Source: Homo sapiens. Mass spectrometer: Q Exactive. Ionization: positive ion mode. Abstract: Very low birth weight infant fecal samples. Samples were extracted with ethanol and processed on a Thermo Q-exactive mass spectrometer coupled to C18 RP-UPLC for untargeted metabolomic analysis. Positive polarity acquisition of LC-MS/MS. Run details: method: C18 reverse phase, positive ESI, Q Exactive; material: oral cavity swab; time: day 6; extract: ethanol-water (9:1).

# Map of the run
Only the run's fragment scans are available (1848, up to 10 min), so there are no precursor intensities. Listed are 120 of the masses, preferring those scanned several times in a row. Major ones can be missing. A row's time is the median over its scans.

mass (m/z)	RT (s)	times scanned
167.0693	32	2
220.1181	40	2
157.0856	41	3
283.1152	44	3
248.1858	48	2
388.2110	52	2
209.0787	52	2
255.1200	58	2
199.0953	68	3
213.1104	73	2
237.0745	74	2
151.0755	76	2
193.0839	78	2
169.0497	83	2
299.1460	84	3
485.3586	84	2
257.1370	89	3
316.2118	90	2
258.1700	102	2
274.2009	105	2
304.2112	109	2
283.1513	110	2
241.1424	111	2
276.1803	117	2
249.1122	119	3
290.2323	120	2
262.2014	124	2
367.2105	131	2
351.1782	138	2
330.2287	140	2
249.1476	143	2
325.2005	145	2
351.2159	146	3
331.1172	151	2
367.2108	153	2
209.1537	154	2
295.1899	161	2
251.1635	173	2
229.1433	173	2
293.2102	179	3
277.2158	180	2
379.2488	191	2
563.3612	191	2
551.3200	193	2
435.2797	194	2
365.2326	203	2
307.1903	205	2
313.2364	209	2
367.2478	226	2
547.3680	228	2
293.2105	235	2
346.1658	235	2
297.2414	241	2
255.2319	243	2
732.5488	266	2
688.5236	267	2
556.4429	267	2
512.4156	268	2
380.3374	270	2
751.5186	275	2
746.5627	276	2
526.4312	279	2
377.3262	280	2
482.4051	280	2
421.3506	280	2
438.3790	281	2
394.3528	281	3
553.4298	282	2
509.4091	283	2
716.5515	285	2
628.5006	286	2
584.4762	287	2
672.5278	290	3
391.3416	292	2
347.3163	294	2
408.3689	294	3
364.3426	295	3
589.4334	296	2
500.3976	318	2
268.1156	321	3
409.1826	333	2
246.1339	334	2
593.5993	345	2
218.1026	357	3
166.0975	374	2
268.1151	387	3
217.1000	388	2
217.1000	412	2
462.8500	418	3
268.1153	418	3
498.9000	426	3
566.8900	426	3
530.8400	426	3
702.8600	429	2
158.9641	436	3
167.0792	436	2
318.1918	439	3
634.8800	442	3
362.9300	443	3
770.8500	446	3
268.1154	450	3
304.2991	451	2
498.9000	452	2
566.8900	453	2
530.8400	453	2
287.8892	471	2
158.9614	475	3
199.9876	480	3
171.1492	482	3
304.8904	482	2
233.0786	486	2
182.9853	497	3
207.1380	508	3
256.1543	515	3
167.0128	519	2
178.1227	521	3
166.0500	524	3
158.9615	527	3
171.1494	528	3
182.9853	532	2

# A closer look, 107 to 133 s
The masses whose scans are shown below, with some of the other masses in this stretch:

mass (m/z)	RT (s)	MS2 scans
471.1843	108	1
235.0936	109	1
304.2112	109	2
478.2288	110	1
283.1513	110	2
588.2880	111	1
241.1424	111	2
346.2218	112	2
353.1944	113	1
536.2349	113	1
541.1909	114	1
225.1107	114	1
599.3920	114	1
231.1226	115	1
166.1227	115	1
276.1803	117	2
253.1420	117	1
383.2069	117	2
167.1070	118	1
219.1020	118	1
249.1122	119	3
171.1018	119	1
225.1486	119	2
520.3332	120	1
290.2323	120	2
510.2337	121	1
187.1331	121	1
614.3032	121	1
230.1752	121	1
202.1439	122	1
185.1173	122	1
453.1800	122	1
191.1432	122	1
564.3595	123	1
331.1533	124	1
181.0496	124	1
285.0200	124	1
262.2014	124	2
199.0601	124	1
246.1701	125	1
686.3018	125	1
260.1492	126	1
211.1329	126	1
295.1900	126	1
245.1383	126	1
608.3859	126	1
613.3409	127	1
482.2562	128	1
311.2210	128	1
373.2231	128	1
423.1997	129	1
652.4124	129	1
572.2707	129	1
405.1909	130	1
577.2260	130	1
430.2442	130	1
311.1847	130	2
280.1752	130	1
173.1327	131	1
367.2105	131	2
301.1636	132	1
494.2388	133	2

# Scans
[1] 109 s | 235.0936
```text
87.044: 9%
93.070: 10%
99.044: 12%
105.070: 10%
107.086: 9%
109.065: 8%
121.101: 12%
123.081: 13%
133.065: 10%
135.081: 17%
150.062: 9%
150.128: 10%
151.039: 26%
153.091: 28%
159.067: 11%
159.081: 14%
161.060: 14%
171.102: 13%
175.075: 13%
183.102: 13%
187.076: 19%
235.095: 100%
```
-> Ion formula C11H16NaO4+; adduct and structure open. This ion alone may not settle the call. Confidence 0.96.
Peaks:
- 87.044 C4H7O2+
- 93.070 C7H9+
- 99.044 C5H7O2+
- 105.070 C8H9+
- 107.086 C8H11+
- 109.065 C7H9O+
- 121.101 C9H13+
- 133.065 C9H9O+
- 135.081 C9H11O+
- 151.039 C8H7O3+
- 153.091 C9H13O2+ (C2H3NaO2 lost)
- 159.081 C11H11O+
- 161.060 C10H9O2+
- 171.102 C9H15O3+ (C2HNaO lost)
- 175.075 C11H11O2+
- 183.102 C10H15O3+ (CHNaO lost)
- 235.095 precursor

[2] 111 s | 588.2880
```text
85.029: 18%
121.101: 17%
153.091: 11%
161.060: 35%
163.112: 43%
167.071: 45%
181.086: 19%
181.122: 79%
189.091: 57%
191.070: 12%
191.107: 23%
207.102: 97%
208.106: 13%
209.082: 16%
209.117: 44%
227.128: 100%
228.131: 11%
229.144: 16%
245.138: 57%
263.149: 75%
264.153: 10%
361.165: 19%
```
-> Ion formula C24H46NO15+; adduct and structure open. Confidence 0.93.
Peaks:
- 85.029 C4H5O2+
- 121.101 C9H13+
- 153.091 C9H13O2+
- 161.060 C10H9O2+
- 163.112 C11H15O+
- 167.071 C9H11O3+
- 181.086 C10H13O3+
- 181.122 C11H17O2+
- 189.091 C12H13O2+
- 191.070 C11H11O3+
- 191.107 C12H15O2+
- 207.102 C12H15O3+
- 209.082 C11H13O4+
- 209.117 C12H17O3+
- 227.128 C12H19O4+
- 229.144 C12H21O4+
- 245.138 C12H21O5+
- 263.149 C12H23O6+

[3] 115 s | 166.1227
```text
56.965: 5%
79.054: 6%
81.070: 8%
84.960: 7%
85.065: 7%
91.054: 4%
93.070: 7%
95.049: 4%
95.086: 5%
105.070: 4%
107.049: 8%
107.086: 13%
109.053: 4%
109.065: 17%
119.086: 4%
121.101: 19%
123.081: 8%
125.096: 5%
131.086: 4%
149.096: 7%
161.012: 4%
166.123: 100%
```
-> Ion formula C10H16NO+; adduct and structure open. Confidence 1.00.
Peaks:
- 79.054 C6H7+ (C4H9NO lost)
- 81.070 C6H9+ (C4H7NO lost)
- 85.065 C5H9O+ (C5H7N lost)
- 91.054 C7H7+ (C3H9NO lost)
- 93.070 C7H9+ (C3H7NO lost)
- 95.049 C6H7O+ (C4H9N lost)
- 95.086 C7H11+ (C3H5NO lost)
- 105.070 C8H9+ (C2H7NO lost)
- 107.049 C7H7O+ (C3H9N lost)
- 107.086 C8H11+ (C2H5NO lost)
- 109.053 C6H7NO+•
- 109.065 C7H9O+ (C3H7N lost)
- 119.086 C9H11+ (CH5NO lost)
- 121.101 C9H13+ (CH3NO lost)
- 125.096 C8H13O+ (C2H3N lost)
- 131.086 C10H11+ (H2O + NH3 lost)
- 149.096 C10H13O+ (NH3 lost)
- 166.123 precursor

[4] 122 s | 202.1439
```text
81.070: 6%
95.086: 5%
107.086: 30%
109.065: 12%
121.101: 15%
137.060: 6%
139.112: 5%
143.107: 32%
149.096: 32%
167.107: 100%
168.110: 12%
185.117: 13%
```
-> C10H20NO3+; most likely C10H16O3 as [M+NH4]+. No structure assigned. Confidence 0.99.
Peaks:
- 81.070 C6H9+
- 95.086 C7H11+
- 107.086 C8H11+
- 109.065 C7H9O+
- 121.101 C9H13+
- 139.112 C9H15O+ (CH5NO2 lost)
- 143.107 C8H15O2+ (C2H5NO lost)
- 149.096 C10H13O+ (2 H2O + NH3 lost)
- 167.107 C10H15O2+ (H2O + NH3 lost)
- 185.117 C10H17O3+ (NH3 lost)

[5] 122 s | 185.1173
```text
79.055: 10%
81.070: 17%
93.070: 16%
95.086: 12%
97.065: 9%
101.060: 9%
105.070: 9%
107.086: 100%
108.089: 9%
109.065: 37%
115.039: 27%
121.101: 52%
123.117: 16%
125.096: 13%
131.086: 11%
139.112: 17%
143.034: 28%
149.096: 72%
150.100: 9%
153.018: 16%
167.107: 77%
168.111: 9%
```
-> Appears at about the same time as scan 4, and together they fit one molecule, C10H16O3, as [M+NH4]+ there and [M+H]+ here. The ion is then C10H17O3+.
Peaks:
- 79.055 C6H7+
- 81.070 C6H9+
- 93.070 C7H9+ (C3H8O3 lost)
- 95.086 C7H11+ (C3H6O3 lost)
- 97.065 C6H9O+ (C4H8O2 lost)
- 101.060 C5H9O2+ (C5H8O lost)
- 105.070 C8H9+
- 107.086 C8H11+ (C2H6O3 lost)
- 109.065 C7H9O+ (C3H8O2 lost)
- 121.101 C9H13+ (CH2O2 + H2O lost)
- 123.117 C9H15+ (CH2O3 lost)
- 125.096 C8H13O+ (C2H4O2 lost)
- 131.086 C10H11+ (3 H2O lost)
- 139.112 C9H15O+ (CH2O2 lost)
- 149.096 C10H13O+ (2 H2O lost)
- 167.107 C10H15O2+ (H2O lost)

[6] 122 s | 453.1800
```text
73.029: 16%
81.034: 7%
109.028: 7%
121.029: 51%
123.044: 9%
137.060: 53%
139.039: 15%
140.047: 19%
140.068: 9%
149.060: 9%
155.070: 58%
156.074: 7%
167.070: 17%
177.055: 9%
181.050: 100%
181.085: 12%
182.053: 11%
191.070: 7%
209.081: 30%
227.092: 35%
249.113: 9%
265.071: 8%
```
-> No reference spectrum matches. Candidate ion formulas, none certain: C20H29N4O6S+, score 0.09. Small ions: 155.070 C8H11O3+, 81.034 C5H5O+, 73.029 C3H5O2+.

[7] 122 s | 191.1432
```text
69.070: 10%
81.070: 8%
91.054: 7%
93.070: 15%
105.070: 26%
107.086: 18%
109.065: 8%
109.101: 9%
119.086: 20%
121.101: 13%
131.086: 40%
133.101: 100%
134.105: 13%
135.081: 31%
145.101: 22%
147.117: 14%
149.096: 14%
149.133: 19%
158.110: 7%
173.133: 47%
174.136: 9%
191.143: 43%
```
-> Ion formula C13H19O+; adduct and structure open. Confidence 1.00.
Peaks:
- 69.070 C5H9+
- 81.070 C6H9+
- 91.054 C7H7+
- 93.070 C7H9+ (C6H10O lost)
- 105.070 C8H9+ (C5H10O lost)
- 107.086 C8H11+ (C5H8O lost)
- 109.065 C7H9O+ (C6H10 lost)
- 109.101 C8H13+ (C5H6O lost)
- 119.086 C9H11+ (C4H8O lost)
- 121.101 C9H13+ (C4H6O lost)
- 131.086 C10H11+ (C3H8O lost)
- 133.101 C10H13+ (C3H6O lost)
- 135.081 C9H11O+ (C4H8 lost)
- 145.101 C11H13+ (C2H6O lost)
- 147.117 C11H15+ (C2H4O lost)
- 149.096 C10H13O+ (C3H6 lost)
- 149.133 C11H17+ (C2H2O lost)
- 173.133 C13H17+ (H2O lost)
- 191.143 precursor

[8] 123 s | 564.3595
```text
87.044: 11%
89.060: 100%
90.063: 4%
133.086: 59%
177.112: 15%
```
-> [M+NH4]+ of dodecaethylene glycol (C24H50O13); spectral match. C(COCCOCCOCCOCCOCCO)OCCOCCOCCOCCOCCOCCO. Compound class: Organic oxygen compounds / Organooxygen compounds.
Peaks:
- 87.044 C4H7O2+
- 89.060 C4H9O2+ (*CCOCCO)
- 133.086 C6H13O3+ (*CCOCCOCCO)
- 177.112 C8H17O4+ (*CCOCCOCCOCCO)

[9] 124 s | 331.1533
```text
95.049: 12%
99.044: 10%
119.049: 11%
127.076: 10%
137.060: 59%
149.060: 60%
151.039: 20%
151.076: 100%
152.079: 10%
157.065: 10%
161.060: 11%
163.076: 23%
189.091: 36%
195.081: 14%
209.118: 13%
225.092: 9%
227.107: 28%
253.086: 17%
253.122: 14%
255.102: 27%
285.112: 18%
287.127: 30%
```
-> Ion formula C19H23O5+; adduct and structure open. Confidence 1.00.
Peaks:
- 95.049 C6H7O+
- 99.044 C5H7O2+
- 119.049 C8H7O+
- 127.076 C7H11O2+
- 137.060 C8H9O2+
- 149.060 C9H9O2+
- 151.039 C8H7O3+
- 151.076 C9H11O2+
- 157.065 C11H9O+
- 161.060 C10H9O2+
- 163.076 C10H11O2+
- 189.091 C12H13O2+
- 195.081 C14H11O+
- 209.118 C12H17O3+
- 225.092 C15H13O2+
- 227.107 C15H15O2+
- 253.086 C16H13O3+
- 253.122 C17H17O2+ (C2H6O3 lost)
- 255.102 C16H15O3+ (C3H8O2 lost)
- 285.112 C17H17O4+ (C2H6O lost)
- 287.127 C17H19O4+ (C2H4O lost)

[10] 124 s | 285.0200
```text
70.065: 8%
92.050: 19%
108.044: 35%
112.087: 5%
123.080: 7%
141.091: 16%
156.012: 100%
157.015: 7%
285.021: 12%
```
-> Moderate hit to Sulfachloropyridazine, n1nc(Cl)ccc1NS(=O)(=O)c1ccc(N)cc1; C10H9ClN4O2S as [M+H]+. The formula is firmer than the structure. Could also be Sulfaclozine (Nc1ccc(S(=O)(=O)Nc2cncc(Cl)n2)cc1). Class: Benzene and substituted derivatives.
Peaks:
- 92.050 C6H6N+
- 108.044 C6H6NO+
- 156.012 C6H6NO2S+
- 285.021 precursor

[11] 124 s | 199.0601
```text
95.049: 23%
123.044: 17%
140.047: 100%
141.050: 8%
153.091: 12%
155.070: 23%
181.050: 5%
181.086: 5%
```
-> Syringic acid, C9H10O5, [M+H]+, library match (level 2). SMILES COc1cc(C(=O)O)cc(OC)c1O. Compound class: Benzene and substituted derivatives.
Peaks:
- 95.049 C6H7O+
- 123.044 C7H7O2+ (C2H4O3 lost)
- 140.047 C7H8O3+•
- 155.070 C8H11O3+ (CO2 lost)
- 181.050 C9H9O4+ (H2O lost)

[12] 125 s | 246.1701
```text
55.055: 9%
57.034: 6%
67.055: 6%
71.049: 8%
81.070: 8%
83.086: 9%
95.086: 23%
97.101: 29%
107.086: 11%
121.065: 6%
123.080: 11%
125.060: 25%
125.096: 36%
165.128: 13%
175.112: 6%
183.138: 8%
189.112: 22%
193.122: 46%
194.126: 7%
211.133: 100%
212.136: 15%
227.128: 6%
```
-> C12H24NO4+; most likely C12H20O4 as [M+NH4]+. No structure assigned. Confidence 0.99.
Peaks:
- 55.055 C4H7+
- 57.034 C3H5O+
- 67.055 C5H7+
- 71.049 C4H7O+
- 81.070 C6H9+
- 83.086 C6H11+
- 95.086 C7H11+
- 97.101 C7H13+
- 107.086 C8H11+
- 121.065 C8H9O+
- 125.060 C7H9O2+
- 125.096 C8H13O+
- 165.128 C11H17O+
- 175.112 C12H15O+
- 183.138 C11H19O2+ (CH5NO2 lost)
- 189.112 C9H17O4+ (C3H7N lost)
- 193.122 C12H17O2+ (2 H2O + NH3 lost)
- 211.133 C12H19O3+ (H2O + NH3 lost)

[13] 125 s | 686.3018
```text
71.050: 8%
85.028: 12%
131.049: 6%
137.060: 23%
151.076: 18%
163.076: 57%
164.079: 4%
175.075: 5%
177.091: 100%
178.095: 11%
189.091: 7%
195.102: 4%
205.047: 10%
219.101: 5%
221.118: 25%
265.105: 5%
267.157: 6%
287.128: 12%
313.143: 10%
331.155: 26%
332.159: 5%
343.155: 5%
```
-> C32H48NO15+; most likely C32H44O15 as [M+NH4]+. No structure assigned. Confidence 0.97. Class: 2-arylbenzofuran flavonoids.
Ranked candidates for C32H44O15 [M+NH4]+:
- 0.18 COc1cc(C2Oc3c(OC)cc(CCCO)cc3C2COC2OC(COC3OC(C)C(O)C(O)C3O)C(O)C(O)C2O)ccc1O
- 0.14 COc1cc(C2Oc3c(OC)cc(CCCOC4OC(CO)C(O)C(O)C4O)cc3C2COC2OC(C)C(O)C(O)C2O)ccc1O
- 0.06 COc1cc(C2Oc3c(OC)cc(CCCO)cc3C2COC2OC(CO)C(O)C(O)C2O)ccc1OC1OC(C)C(O)C(O)C1O (in silico)
- 0.62 other
Peaks:
- 71.050 C4H7O+
- 85.028 C4H5O2+
- 131.049 C9H7O+
- 137.060 C8H9O2+
- 151.076 C9H11O2+
- 163.076 C10H11O2+
- 175.075 C11H11O2+
- 177.091 C11H13O2+
- 189.091 C12H13O2+
- 195.102 C11H15O3+
- 219.101 C13H15O3+
- 221.118 C13H17O3+
- 287.128 C17H19O4+
- 313.143 C19H21O4+
- 331.155 C19H23O5+
- 343.155 C20H23O5+

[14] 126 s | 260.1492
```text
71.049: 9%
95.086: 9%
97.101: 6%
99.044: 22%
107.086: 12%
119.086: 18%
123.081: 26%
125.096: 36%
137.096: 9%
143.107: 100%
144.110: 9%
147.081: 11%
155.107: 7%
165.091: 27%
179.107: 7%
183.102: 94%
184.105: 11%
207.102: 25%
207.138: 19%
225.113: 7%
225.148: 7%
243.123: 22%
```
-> Ion formula C12H22NO5+; adduct and structure open. Confidence 1.00.
Peaks:
- 71.049 C4H7O+
- 95.086 C7H11+
- 97.101 C7H13+
- 99.044 C5H7O2+
- 107.086 C8H11+
- 119.086 C9H11+
- 125.096 C8H13O+
- 137.096 C9H13O+
- 143.107 C8H15O2+
- 147.081 C10H11O+
- 155.107 C9H15O2+
- 165.091 C10H13O2+
- 179.107 C11H15O2+
- 183.102 C10H15O3+ (C2H7NO2 lost)
- 207.102 C12H15O3+ (2 H2O + NH3 lost)
- 225.113 C12H17O4+ (H2O + NH3 lost)
- 243.123 C12H19O5+ (NH3 lost)

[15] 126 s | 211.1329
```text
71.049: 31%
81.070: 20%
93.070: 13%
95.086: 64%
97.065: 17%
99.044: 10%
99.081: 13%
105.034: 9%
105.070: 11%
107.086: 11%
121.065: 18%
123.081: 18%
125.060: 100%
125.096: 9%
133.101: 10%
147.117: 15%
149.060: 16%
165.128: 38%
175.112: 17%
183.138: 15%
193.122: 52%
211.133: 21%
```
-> Appears at about the same time as scan 12, and together they fit one molecule, C12H20O4, as [M+NH4]+ there and [M+H-H2O]+ here. That would make the ion C12H19O3+.
Peaks:
- 71.049 C4H7O+
- 81.070 C6H9+
- 93.070 C7H9+
- 95.086 C7H11+
- 97.065 C6H9O+
- 99.044 C5H7O2+
- 99.081 C6H11O+
- 105.034 C7H5O+
- 105.070 C8H9+
- 107.086 C8H11+
- 121.065 C8H9O+ (C4H10O2 lost)
- 125.060 C7H9O2+ (C5H10O lost)
- 125.096 C8H13O+ (C4H6O2 lost)
- 133.101 C10H13+ (C2H6O3 lost)
- 147.117 C11H15+ (CH2O2 + H2O lost)
- 149.060 C9H9O2+
- 165.128 C11H17O+ (CH2O2 lost)
- 175.112 C12H15O+ (2 H2O lost)
- 183.138 C11H19O2+ (CO lost)
- 193.122 C12H17O2+ (H2O lost)
- 211.133 precursor

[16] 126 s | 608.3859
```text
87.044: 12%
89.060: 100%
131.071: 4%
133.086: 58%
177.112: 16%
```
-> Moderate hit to HO-PEG13-OH, OCCOCCOCCOCCOCCOCCOCCOCCOCCOCCOCCOCCOCCO; C26H54O14 as [M+NH4]+. The formula is firmer than the structure.
Peaks:
- 87.044 C4H7O2+
- 89.060 C4H9O2+
- 133.086 C6H13O3+
- 177.112 C8H17O4+

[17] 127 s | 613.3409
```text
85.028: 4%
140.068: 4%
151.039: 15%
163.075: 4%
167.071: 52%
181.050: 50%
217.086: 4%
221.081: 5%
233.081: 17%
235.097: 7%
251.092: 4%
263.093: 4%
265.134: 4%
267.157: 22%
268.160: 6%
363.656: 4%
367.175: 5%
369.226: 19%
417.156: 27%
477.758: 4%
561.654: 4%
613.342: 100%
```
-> Elutes with scan 16, and together they fit one molecule, C26H54O14, as [M+NH4]+ there and [M+Na]+ here. [M+Na]+ of C26H54O14, probably HO-PEG13-OH, OCCOCCOCCOCCOCCOCCOCCOCCOCCOCCOCCOCCOCCO. Confidence 0.75. Class: Organooxygen compounds. This ion alone may not settle the call.
Peaks:
- 85.028 C4H5O2+
- 151.039 C8H7O3+
- 163.075 C10H11O2+
- 167.071 C9H11O3+
- 181.050 C9H9O4+
- 217.086 C13H13O3+
- 221.081 C12H13O4+
- 233.081 C13H13O4+
- 235.097 C13H15O4+
- 251.092 C13H15O5+
- 263.093 C14H15O5+
- 613.342 precursor

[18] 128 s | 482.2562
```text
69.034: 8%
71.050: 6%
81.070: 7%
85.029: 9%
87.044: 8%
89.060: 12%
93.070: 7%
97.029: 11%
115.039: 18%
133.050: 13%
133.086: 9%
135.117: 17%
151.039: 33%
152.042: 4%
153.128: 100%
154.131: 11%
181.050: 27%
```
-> C21H40NO11+; most likely C21H36O11 as [M+NH4]+. No structure assigned. Confidence 0.98.
Peaks:
- 69.034 C4H5O+
- 71.050 C4H7O+
- 81.070 C6H9+
- 85.029 C4H5O2+
- 87.044 C4H7O2+
- 89.060 C4H9O2+
- 93.070 C7H9+
- 97.029 C5H5O2+
- 115.039 C5H7O3+
- 133.050 C5H9O4+
- 133.086 C6H13O3+
- 135.117 C10H15+
- 151.039 C8H7O3+
- 153.128 C10H17O+
- 181.050 C9H9O4+

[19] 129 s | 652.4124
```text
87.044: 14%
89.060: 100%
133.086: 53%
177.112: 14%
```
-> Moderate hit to HO-PEG14-OH, OCCOCCOCCOCCOCCOCCOCCOCCOCCOCCOCCOCCOCCOCCO; C28H58O15 as [M+NH4]+. The formula is firmer than the structure.
Peaks:
- 87.044 C4H7O2+
- 89.060 C4H9O2+
- 133.086 C6H13O3+
- 177.112 C8H17O4+

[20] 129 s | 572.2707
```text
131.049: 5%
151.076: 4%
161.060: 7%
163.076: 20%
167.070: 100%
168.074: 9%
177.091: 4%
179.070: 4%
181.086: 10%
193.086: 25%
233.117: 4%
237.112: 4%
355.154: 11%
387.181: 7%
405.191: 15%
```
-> Tentatively Ssioriside, COc1cc(CC(CO)C(COC2OCC(O)C(O)C2O)Cc2cc(OC)c(O)c(OC)c2)cc(OC)c1O or a related isomer (C27H38O12, [M+NH4]+). Confidence 0.69. Class: Lignan glycosides.
Peaks:
- 131.049 C9H7O+
- 151.076 C9H11O2+
- 161.060 C10H9O2+
- 163.076 C10H11O2+
- 167.070 C9H11O3+
- 177.091 C11H13O2+
- 179.070 C10H11O3+
- 181.086 C10H13O3+
- 193.086 C11H13O3+
- 233.117 C14H17O3+
- 237.112 C13H17O4+
- 405.191 C22H29O7+

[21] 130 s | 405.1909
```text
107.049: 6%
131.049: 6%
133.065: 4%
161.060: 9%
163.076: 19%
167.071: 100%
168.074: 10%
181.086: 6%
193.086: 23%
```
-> Ion formula C22H29O7+; adduct and structure open. Confidence 1.00.
Peaks:
- 107.049 C7H7O+
- 131.049 C9H7O+
- 133.065 C9H9O+
- 161.060 C10H9O2+
- 163.076 C10H11O2+
- 167.071 C9H11O3+
- 181.086 C10H13O3+
- 193.086 C11H13O3+

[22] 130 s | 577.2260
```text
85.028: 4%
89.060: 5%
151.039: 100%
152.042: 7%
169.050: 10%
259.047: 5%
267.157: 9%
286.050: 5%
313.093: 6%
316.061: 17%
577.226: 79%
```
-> Comes out with scan 20, and the two masses fit one molecule, C27H38O12, as [M+NH4]+ there and [M+Na]+ here. The ion is then C27H38NaO12+.
Ranked candidates for C27H38O12 [M+Na]+:
- 0.33 Ssioriside, COc1cc(CC(CO)C(COC2OCC(O)C(O)C2O)Cc2cc(OC)c(O)c(OC)c2)cc(OC)c1O
- 0.67 other
Peaks:
- 85.028 C4H5O2+
- 89.060 C4H9O2+
- 151.039 C8H7O3+
- 169.050 C8H9O4+
- 267.157 C13H24NaO4+
- 313.093 C14H17O8+
- 577.226 precursor

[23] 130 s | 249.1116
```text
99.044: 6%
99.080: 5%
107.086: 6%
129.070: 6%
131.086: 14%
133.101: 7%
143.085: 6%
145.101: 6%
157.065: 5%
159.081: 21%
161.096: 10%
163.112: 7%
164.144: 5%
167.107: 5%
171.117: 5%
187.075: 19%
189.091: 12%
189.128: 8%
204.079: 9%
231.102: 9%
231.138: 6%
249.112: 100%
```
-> Ion formula C14H17O4+; adduct and structure open. Confidence 0.99.
Peaks:
- 99.044 C5H7O2+
- 99.080 C6H11O+
- 107.086 C8H11+
- 129.070 C10H9+
- 131.086 C10H11+
- 133.101 C10H13+
- 143.085 C11H11+
- 145.101 C11H13+
- 157.065 C11H9O+ (C3H8O3 lost)
- 159.081 C11H11O+ (C3H6O3 lost)
- 161.096 C11H13O+ (C3H4O3 lost)
- 163.112 C11H15O+ (C3H2O3 lost)
- 167.107 C10H15O2+ (C4H2O2 lost)
- 171.117 C13H15+ (CH2O4 lost)
- 187.075 C12H11O2+ (C2H6O2 lost)
- 189.091 C12H13O2+ (C2H4O2 lost)
- 204.079 C12H12O3+•
- 231.102 C14H15O3+ (H2O lost)
- 249.112 precursor

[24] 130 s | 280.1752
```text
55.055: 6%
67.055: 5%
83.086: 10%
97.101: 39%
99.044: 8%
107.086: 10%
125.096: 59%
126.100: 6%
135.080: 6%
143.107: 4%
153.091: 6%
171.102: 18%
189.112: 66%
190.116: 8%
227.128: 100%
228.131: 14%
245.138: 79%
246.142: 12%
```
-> C12H26NO6+; most likely C12H22O6 as [M+NH4]+. No structure assigned. Confidence 1.00.
Peaks:
- 55.055 C4H7+
- 67.055 C5H7+
- 83.086 C6H11+
- 97.101 C7H13+
- 99.044 C5H7O2+
- 107.086 C8H11+
- 125.096 C8H13O+
- 135.080 C9H11O+
- 143.107 C8H15O2+
- 153.091 C9H13O2+
- 171.102 C9H15O3+
- 189.112 C9H17O4+ (C3H9NO2 lost)
- 227.128 C12H19O4+ (2 H2O + NH3 lost)
- 245.138 C12H21O5+ (H2O + NH3 lost)

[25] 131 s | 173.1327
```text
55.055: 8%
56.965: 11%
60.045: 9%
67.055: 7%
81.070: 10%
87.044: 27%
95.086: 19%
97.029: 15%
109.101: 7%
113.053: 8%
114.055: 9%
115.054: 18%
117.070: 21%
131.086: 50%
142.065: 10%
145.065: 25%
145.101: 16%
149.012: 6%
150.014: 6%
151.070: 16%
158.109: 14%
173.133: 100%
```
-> Ion formula C13H17+; adduct and structure open. Confidence 0.99.
Peaks:
- 55.055 C4H7+
- 67.055 C5H7+
- 81.070 C6H9+ (C7H8 lost)
- 95.086 C7H11+ (C6H6 lost)
- 109.101 C8H13+ (C5H4 lost)
- 115.054 C9H7+ (C4H10 lost)
- 117.070 C9H9+ (C4H8 lost)
- 131.086 C10H11+ (C3H6 lost)
- 145.101 C11H13+ (C2H4 lost)
- 158.109 C12H14+•
- 173.133 precursor

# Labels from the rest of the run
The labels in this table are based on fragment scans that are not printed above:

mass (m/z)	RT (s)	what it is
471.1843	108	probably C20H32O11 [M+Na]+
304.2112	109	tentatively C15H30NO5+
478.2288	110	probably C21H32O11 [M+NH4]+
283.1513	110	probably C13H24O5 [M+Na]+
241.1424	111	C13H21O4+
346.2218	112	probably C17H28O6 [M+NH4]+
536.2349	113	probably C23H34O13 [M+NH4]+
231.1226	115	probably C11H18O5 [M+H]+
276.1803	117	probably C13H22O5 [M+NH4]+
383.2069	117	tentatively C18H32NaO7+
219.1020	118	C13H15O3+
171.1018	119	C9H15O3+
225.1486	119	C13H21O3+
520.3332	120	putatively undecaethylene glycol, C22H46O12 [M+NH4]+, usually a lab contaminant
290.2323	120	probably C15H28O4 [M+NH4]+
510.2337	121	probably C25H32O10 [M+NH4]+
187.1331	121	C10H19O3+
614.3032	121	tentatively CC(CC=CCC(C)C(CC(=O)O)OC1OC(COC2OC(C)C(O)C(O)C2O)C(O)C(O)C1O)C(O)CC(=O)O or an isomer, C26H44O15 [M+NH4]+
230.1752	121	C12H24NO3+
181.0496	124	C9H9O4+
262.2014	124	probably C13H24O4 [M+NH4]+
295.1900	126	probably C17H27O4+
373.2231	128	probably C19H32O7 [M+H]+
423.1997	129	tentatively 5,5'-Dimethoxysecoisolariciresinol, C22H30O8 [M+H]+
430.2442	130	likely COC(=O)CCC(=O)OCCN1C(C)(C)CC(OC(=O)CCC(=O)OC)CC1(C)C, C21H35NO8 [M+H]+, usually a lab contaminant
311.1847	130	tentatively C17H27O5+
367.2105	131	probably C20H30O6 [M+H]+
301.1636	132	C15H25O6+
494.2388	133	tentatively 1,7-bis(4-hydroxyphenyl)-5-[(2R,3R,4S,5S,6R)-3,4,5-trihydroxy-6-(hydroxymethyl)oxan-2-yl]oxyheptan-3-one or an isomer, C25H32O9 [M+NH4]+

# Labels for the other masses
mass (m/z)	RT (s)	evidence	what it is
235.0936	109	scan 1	probably C11H16NaO4+
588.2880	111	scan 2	C24H46NO15+
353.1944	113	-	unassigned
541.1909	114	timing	probably [M+Na]+ of the molecule that gives 536.2349 (C23H34O13)
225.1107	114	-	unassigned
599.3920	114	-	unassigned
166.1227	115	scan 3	C10H16NO+
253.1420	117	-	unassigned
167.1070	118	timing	probably [M+H-H2O]+ of the molecule that gives 185.1173 (C10H16O3)
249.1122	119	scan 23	C14H17O4+
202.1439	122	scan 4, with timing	probably [M+NH4]+ of the molecule that gives 185.1173 (C10H16O3)
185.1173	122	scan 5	probably C10H16O3 [M+H]+
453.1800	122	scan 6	unassigned
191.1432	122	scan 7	C13H19O+
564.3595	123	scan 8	putatively dodecaethylene glycol, C24H50O13 [M+NH4]+, usually a lab contaminant
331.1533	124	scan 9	C19H23O5+
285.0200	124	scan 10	tentatively Sulfachloropyridazine or an isomer, C10H9ClN4O2S [M+H]+, often an added standard
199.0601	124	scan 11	putatively Syringic acid, C9H10O5 [M+H]+
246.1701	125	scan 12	probably C12H20O4 [M+NH4]+
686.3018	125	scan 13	probably C32H44O15 [M+NH4]+
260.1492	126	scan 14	C12H22NO5+
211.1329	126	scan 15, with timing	probably [M+H-H2O]+ of the molecule that gives 246.1701 (C12H20O4)
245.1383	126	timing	probably [M+H-H2O]+ of the molecule that gives 280.1752 (C12H22O6)
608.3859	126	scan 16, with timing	probably [M+NH4]+ of the molecule that gives 613.3409 (likely HO-PEG13-OH), usually a lab contaminant
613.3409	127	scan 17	likely HO-PEG13-OH, C26H54O14 [M+Na]+, usually a lab contaminant
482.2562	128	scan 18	probably C21H36O11 [M+NH4]+
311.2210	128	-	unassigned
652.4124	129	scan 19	tentatively HO-PEG14-OH or an isomer, C28H58O15 [M+NH4]+, usually a lab contaminant
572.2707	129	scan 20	tentatively Ssioriside or an isomer, C27H38O12 [M+NH4]+
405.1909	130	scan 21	C22H29O7+
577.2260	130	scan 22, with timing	probably [M+Na]+ of the molecule that gives 572.2707 (tentatively Ssioriside or an isomer)
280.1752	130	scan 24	probably C12H22O6 [M+NH4]+
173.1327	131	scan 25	C13H17+

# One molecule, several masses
- At 113 s, 2 masses probably come from one molecule, C23H34O13: 536.2349 [M+NH4]+ and 541.1909 [M+Na]+.
- At 122 s, 3 masses probably come from one molecule, C10H16O3: 185.1173 [M+H]+, 202.1439 [M+NH4]+ and 167.1070 [M+H-H2O]+.
- At 125 s, 2 masses probably come from one molecule, C12H20O4: 246.1701 [M+NH4]+ and 211.1329 [M+H-H2O]+.
- At 127 s, 2 masses probably come from one molecule, likely HO-PEG13-OH (C26H54O14), usually a lab contaminant: 613.3409 [M+Na]+ and 608.3859 [M+NH4]+.
- At 129 s, 2 masses probably come from one molecule, tentatively Ssioriside or an isomer (C27H38O12): 572.2707 [M+NH4]+ and 577.2260 [M+Na]+.
- At 130 s, 2 masses probably come from one molecule, C12H22O6: 280.1752 [M+NH4]+ and 245.1383 [M+H-H2O]+.